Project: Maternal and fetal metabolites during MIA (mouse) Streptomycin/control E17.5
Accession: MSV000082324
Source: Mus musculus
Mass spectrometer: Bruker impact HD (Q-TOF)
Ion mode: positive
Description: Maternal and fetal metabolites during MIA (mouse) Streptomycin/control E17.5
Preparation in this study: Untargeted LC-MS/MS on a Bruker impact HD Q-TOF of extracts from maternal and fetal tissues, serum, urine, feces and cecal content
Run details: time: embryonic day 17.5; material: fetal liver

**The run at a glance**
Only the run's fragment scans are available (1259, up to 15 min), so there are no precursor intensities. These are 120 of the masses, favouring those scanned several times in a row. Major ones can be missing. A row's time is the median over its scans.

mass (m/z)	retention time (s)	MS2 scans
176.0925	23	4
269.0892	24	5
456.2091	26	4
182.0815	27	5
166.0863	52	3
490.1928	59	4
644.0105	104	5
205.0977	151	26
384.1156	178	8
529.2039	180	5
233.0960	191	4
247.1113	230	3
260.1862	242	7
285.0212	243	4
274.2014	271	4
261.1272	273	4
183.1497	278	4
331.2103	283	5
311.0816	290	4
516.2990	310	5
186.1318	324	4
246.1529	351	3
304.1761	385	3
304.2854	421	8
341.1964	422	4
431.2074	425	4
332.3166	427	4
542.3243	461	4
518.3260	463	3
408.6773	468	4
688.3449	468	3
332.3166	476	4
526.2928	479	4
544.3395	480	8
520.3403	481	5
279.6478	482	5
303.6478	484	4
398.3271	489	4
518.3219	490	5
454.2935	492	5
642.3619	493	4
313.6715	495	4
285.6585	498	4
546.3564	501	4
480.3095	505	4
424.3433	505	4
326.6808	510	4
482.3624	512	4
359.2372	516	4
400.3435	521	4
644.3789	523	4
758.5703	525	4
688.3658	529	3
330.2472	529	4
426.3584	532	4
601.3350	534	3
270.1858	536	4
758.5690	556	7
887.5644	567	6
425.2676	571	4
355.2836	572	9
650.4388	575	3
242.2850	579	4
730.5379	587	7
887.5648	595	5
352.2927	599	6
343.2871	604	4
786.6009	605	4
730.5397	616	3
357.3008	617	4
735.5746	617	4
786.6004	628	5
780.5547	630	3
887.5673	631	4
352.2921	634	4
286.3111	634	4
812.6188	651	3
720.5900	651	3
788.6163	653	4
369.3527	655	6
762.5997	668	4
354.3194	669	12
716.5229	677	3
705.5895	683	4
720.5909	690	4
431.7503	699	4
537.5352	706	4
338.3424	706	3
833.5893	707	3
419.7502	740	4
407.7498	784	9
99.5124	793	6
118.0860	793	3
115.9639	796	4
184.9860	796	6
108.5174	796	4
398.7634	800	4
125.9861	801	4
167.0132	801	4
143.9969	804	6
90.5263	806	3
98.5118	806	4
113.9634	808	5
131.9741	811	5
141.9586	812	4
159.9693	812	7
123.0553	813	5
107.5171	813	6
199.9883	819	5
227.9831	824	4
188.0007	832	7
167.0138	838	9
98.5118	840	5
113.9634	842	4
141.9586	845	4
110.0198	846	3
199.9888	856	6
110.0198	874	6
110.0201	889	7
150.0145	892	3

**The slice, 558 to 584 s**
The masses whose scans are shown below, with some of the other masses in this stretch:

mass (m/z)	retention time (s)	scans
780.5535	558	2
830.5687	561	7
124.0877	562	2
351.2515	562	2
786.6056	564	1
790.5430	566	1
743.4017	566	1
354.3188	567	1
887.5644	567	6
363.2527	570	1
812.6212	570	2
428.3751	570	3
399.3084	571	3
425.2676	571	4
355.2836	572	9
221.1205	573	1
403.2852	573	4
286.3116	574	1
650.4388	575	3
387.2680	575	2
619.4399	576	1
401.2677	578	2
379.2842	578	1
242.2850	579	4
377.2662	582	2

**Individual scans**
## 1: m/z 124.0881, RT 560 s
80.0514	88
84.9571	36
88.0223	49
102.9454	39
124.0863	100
Ion formula probably C6H10N3+. A better scan would help confirm this.

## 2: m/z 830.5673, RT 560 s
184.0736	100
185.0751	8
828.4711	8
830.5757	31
[M+H]+ of PC 40:8, C48H80NO8P (rule-based lipid annotation).
Peak assignments: 184.0736 C5H15NO4P+; 830.5757 precursor

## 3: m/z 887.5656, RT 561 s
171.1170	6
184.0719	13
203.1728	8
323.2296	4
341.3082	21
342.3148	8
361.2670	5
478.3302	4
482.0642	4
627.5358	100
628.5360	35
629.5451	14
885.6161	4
Likely the lipid PI 38:4 (C47H83O13P, [M+H]+).
Peak assignments: 171.1170 C13H15+; 341.3082 C21H41O3+; 627.5358 C41H71O4+

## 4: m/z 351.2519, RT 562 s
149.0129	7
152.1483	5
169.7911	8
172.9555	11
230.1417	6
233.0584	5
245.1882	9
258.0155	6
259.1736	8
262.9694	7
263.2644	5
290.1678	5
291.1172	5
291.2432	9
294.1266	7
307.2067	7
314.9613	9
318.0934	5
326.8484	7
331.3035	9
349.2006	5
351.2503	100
Ion formula C19H36NaO4+; adduct and structure open. This ion alone may not settle the call.

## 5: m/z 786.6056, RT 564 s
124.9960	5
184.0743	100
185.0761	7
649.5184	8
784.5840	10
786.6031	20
PC 36:2, C44H84NO8P, [M+H]+; phosphatidylcholine by its class-specific fragments.
Peak assignments: 184.0743 C5H15NO4P+; 786.6031 precursor

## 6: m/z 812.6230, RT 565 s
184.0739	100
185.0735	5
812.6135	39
Likely the lipid PC 38:3 (C46H86NO8P, [M+H]+). A better scan would help confirm this.
Peak assignments: 184.0739 C5H15NO4P+; 812.6135 precursor

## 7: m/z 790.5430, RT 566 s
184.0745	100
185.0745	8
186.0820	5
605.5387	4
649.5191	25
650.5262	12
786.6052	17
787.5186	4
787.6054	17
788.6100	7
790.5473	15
Ion formula C45H77NO8P+; adduct and structure open. Class: Glycerophospholipids.
Peak assignments: 184.0745 C5H15NO4P+; 650.5262 C39H73NO4P+; 790.5473 precursor

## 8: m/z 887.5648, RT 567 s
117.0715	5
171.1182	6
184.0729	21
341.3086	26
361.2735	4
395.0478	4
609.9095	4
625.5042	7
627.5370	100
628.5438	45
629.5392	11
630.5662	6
C47H84O13P+; most likely C47H83O13P as [M+H]+. No structure assigned. Class: Glycerophospholipids.
Peak assignments: 117.0715 C9H9+; 171.1182 C13H15+; 341.3086 C21H41O3+; 361.2735 C23H37O3+; 627.5370 C41H71O4+

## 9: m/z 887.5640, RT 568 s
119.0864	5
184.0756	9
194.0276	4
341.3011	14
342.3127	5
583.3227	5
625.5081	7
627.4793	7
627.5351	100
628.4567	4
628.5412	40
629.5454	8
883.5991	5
Likely the lipid PI 38:4 (C47H83O13P, [M+H]+).
Peak assignments: 119.0864 C9H11+; 583.3227 C27H52O11P+; 627.5351 C41H71O4+

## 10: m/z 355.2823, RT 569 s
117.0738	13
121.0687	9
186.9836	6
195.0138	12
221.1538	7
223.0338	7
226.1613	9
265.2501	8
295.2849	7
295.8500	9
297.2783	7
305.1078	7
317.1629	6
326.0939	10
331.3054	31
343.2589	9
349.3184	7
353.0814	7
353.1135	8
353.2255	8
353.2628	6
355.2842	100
Ion formula probably C21H39O4+. A better scan would help confirm this.

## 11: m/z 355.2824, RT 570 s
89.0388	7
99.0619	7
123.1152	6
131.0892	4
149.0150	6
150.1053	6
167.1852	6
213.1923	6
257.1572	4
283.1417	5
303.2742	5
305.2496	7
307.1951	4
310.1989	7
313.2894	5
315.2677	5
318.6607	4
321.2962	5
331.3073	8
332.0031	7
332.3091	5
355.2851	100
Ion formula probably C21H39O4+. A better scan would help confirm this.

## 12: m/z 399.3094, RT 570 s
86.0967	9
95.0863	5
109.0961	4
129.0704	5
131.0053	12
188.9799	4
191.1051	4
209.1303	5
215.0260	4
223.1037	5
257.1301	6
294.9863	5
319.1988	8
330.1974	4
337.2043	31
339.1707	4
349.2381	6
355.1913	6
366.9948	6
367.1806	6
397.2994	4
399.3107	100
Small ions: 129.0704 C10H9+, 95.0863 C7H11+, 86.0967 C5H12N+.

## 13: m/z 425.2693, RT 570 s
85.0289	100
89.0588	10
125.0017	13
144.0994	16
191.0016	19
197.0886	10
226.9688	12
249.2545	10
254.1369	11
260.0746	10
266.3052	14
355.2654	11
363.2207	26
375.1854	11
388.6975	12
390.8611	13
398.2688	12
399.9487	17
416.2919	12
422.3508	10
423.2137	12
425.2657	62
Ion formula probably C25H38NaO4+. This ion alone may not settle the call. Much of the strong signal is not assigned to this ion.

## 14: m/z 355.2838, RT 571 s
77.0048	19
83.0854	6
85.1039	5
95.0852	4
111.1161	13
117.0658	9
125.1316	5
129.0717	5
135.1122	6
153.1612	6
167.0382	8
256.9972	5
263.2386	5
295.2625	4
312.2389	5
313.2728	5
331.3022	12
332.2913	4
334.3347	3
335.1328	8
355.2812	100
Losses from the precursor: C2H2O to 313.2728, C2H4O2 to 295.2625. Small ions: 135.1122 C5H15N2O2+, 125.1316 C9H17+, 111.1161 C8H15+, 83.0854 C6H11+.

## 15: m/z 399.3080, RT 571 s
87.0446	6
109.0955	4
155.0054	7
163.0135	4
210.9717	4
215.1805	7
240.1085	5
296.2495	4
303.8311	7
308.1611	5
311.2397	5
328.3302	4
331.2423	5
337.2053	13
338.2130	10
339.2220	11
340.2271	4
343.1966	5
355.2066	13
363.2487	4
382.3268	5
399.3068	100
Small ions: 87.0446 C4H7O2+.

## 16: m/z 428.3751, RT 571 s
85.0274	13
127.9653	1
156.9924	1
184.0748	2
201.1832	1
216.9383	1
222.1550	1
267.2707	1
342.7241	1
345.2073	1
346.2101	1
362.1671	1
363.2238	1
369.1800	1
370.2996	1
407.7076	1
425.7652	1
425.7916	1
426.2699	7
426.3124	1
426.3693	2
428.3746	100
Ion formula probably C25H50NO4+. Class: Fatty Acyls.
Peak assignments: 85.0274 C4H5O2+; 267.2707 C18H35O+; 428.3746 precursor

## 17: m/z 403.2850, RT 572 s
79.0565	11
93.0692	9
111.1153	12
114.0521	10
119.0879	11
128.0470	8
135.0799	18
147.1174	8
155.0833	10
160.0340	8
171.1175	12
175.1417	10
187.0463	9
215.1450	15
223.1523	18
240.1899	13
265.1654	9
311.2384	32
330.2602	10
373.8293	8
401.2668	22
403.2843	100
Ion formula probably C25H39O4+.

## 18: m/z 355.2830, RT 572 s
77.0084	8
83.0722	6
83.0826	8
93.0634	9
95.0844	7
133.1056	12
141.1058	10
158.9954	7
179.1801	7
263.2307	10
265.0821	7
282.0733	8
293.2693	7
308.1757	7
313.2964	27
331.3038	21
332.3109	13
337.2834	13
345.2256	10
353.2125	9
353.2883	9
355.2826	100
Ion formula C21H39O4+; adduct and structure open. A better scan would help confirm this.

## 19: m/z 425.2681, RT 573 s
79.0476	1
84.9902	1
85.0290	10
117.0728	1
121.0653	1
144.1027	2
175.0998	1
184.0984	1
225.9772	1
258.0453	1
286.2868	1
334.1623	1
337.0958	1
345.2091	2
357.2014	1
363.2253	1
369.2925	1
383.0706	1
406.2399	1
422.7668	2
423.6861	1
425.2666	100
Tentatively CCCCCCCCCCCCCCCC(=O)OCC(O)COP(=O)(O)OC or a related isomer (C20H41O7P, [M+H]+). A better scan would help confirm this.
Peak assignments: 85.0290 C4H5O2+; 121.0653 C8H9O+; 425.2666 precursor

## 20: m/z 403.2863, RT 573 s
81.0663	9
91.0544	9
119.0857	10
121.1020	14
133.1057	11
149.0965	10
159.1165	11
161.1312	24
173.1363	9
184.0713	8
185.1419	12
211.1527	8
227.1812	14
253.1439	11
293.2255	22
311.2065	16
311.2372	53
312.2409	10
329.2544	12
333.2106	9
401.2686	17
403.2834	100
Ion formula probably C25H39O4+.

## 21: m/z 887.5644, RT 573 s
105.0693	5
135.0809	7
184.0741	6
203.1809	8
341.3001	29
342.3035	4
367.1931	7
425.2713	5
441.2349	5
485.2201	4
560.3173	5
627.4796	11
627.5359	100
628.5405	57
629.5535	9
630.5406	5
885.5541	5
C47H84O13P+; most likely C47H83O13P as [M+H]+. No structure assigned. Class: Glycerophospholipids.
Peak assignments: 105.0693 C8H9+; 135.0809 C9H11O+; 203.1809 C15H23+; 367.1931 C23H27O4+; 425.2713 C27H37O4+; 627.5359 C41H71O4+; 629.5535 C41H73O4+

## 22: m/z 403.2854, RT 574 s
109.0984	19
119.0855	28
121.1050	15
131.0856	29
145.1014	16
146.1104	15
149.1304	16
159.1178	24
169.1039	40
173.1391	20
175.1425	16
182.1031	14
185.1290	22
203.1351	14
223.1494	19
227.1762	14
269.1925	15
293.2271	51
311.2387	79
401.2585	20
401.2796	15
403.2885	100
Ion formula probably C25H39O4+.

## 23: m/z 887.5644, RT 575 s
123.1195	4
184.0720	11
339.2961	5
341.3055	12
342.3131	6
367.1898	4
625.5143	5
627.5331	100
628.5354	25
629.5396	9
C47H84O13P+; most likely C47H83O13P as [M+H]+. No structure assigned. Class: Glycerophospholipids.
Peak assignments: 341.3055 C21H41O3+

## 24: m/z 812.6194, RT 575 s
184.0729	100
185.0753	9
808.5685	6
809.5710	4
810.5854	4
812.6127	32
[M+H]+ of PC 38:3, C46H86NO8P (rule-based lipid annotation).
Peak assignments: 184.0729 C5H15NO4P+; 812.6127 precursor

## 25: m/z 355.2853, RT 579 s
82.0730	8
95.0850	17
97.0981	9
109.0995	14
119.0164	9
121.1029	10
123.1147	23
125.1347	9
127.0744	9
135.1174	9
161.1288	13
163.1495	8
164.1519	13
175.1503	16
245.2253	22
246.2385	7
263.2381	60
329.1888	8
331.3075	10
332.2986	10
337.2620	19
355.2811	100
Small ions: 163.1495 C12H19+, 135.1174 C10H15+.

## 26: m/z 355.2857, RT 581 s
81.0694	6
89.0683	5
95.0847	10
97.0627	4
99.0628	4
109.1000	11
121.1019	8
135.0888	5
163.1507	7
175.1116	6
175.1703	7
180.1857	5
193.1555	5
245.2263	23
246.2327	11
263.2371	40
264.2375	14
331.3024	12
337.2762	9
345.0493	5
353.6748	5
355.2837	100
Likely the lipid MG 18:2 (C21H38O4, [M+H]+).
Peak assignments: 81.0694 C6H9+; 95.0847 C7H11+; 121.1019 C9H13+; 175.1116 C12H15O+; 175.1703 C10H23O2+; 245.2263 C18H29+; 263.2371 C18H31O+ loss of C3H8O3; 337.2762 C21H37O3+ loss of H2O; 355.2837 precursor

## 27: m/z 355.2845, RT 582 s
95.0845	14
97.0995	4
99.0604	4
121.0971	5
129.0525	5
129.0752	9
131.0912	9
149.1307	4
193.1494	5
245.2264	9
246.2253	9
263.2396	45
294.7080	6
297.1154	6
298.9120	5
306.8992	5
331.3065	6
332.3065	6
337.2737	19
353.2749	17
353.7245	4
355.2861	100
Likely the lipid MG 18:2 (C21H38O4, [M+H]+).

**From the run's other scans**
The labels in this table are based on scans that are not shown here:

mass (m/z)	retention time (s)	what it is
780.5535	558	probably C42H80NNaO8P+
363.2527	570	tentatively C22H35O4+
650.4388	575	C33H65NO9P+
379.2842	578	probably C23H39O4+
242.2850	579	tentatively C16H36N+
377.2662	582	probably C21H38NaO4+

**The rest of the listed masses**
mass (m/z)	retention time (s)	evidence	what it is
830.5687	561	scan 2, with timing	PC 40:8, C48H80NO8P [M+H]+, though it may just be [M+2Na-H]+ of the molecule that gives 786.6056 (PC 36:2)
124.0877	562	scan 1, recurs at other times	tentatively C6H10N3+ (perhaps background, or a peak's tail)
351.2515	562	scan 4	probably C19H36NaO4+
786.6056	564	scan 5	PC 36:2, C44H84NO8P [M+H]+
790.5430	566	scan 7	C45H77NO8P+
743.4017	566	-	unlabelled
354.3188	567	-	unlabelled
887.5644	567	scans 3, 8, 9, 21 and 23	likely PI 38:4, C47H83O13P [M+H]+
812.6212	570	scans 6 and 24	likely PC 38:3, C46H86NO8P [M+H]+
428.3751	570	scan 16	tentatively C25H50NO4+
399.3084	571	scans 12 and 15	unlabelled
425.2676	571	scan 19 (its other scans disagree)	tentatively CCCCCCCCCCCCCCCC(=O)OCC(O)COP(=O)(O)OC or an isomer, C20H41O7P [M+H]+
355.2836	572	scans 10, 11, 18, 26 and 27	likely MG 18:2, C21H38O4 [M+H]+
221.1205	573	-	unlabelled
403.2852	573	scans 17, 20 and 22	tentatively C25H39O4+
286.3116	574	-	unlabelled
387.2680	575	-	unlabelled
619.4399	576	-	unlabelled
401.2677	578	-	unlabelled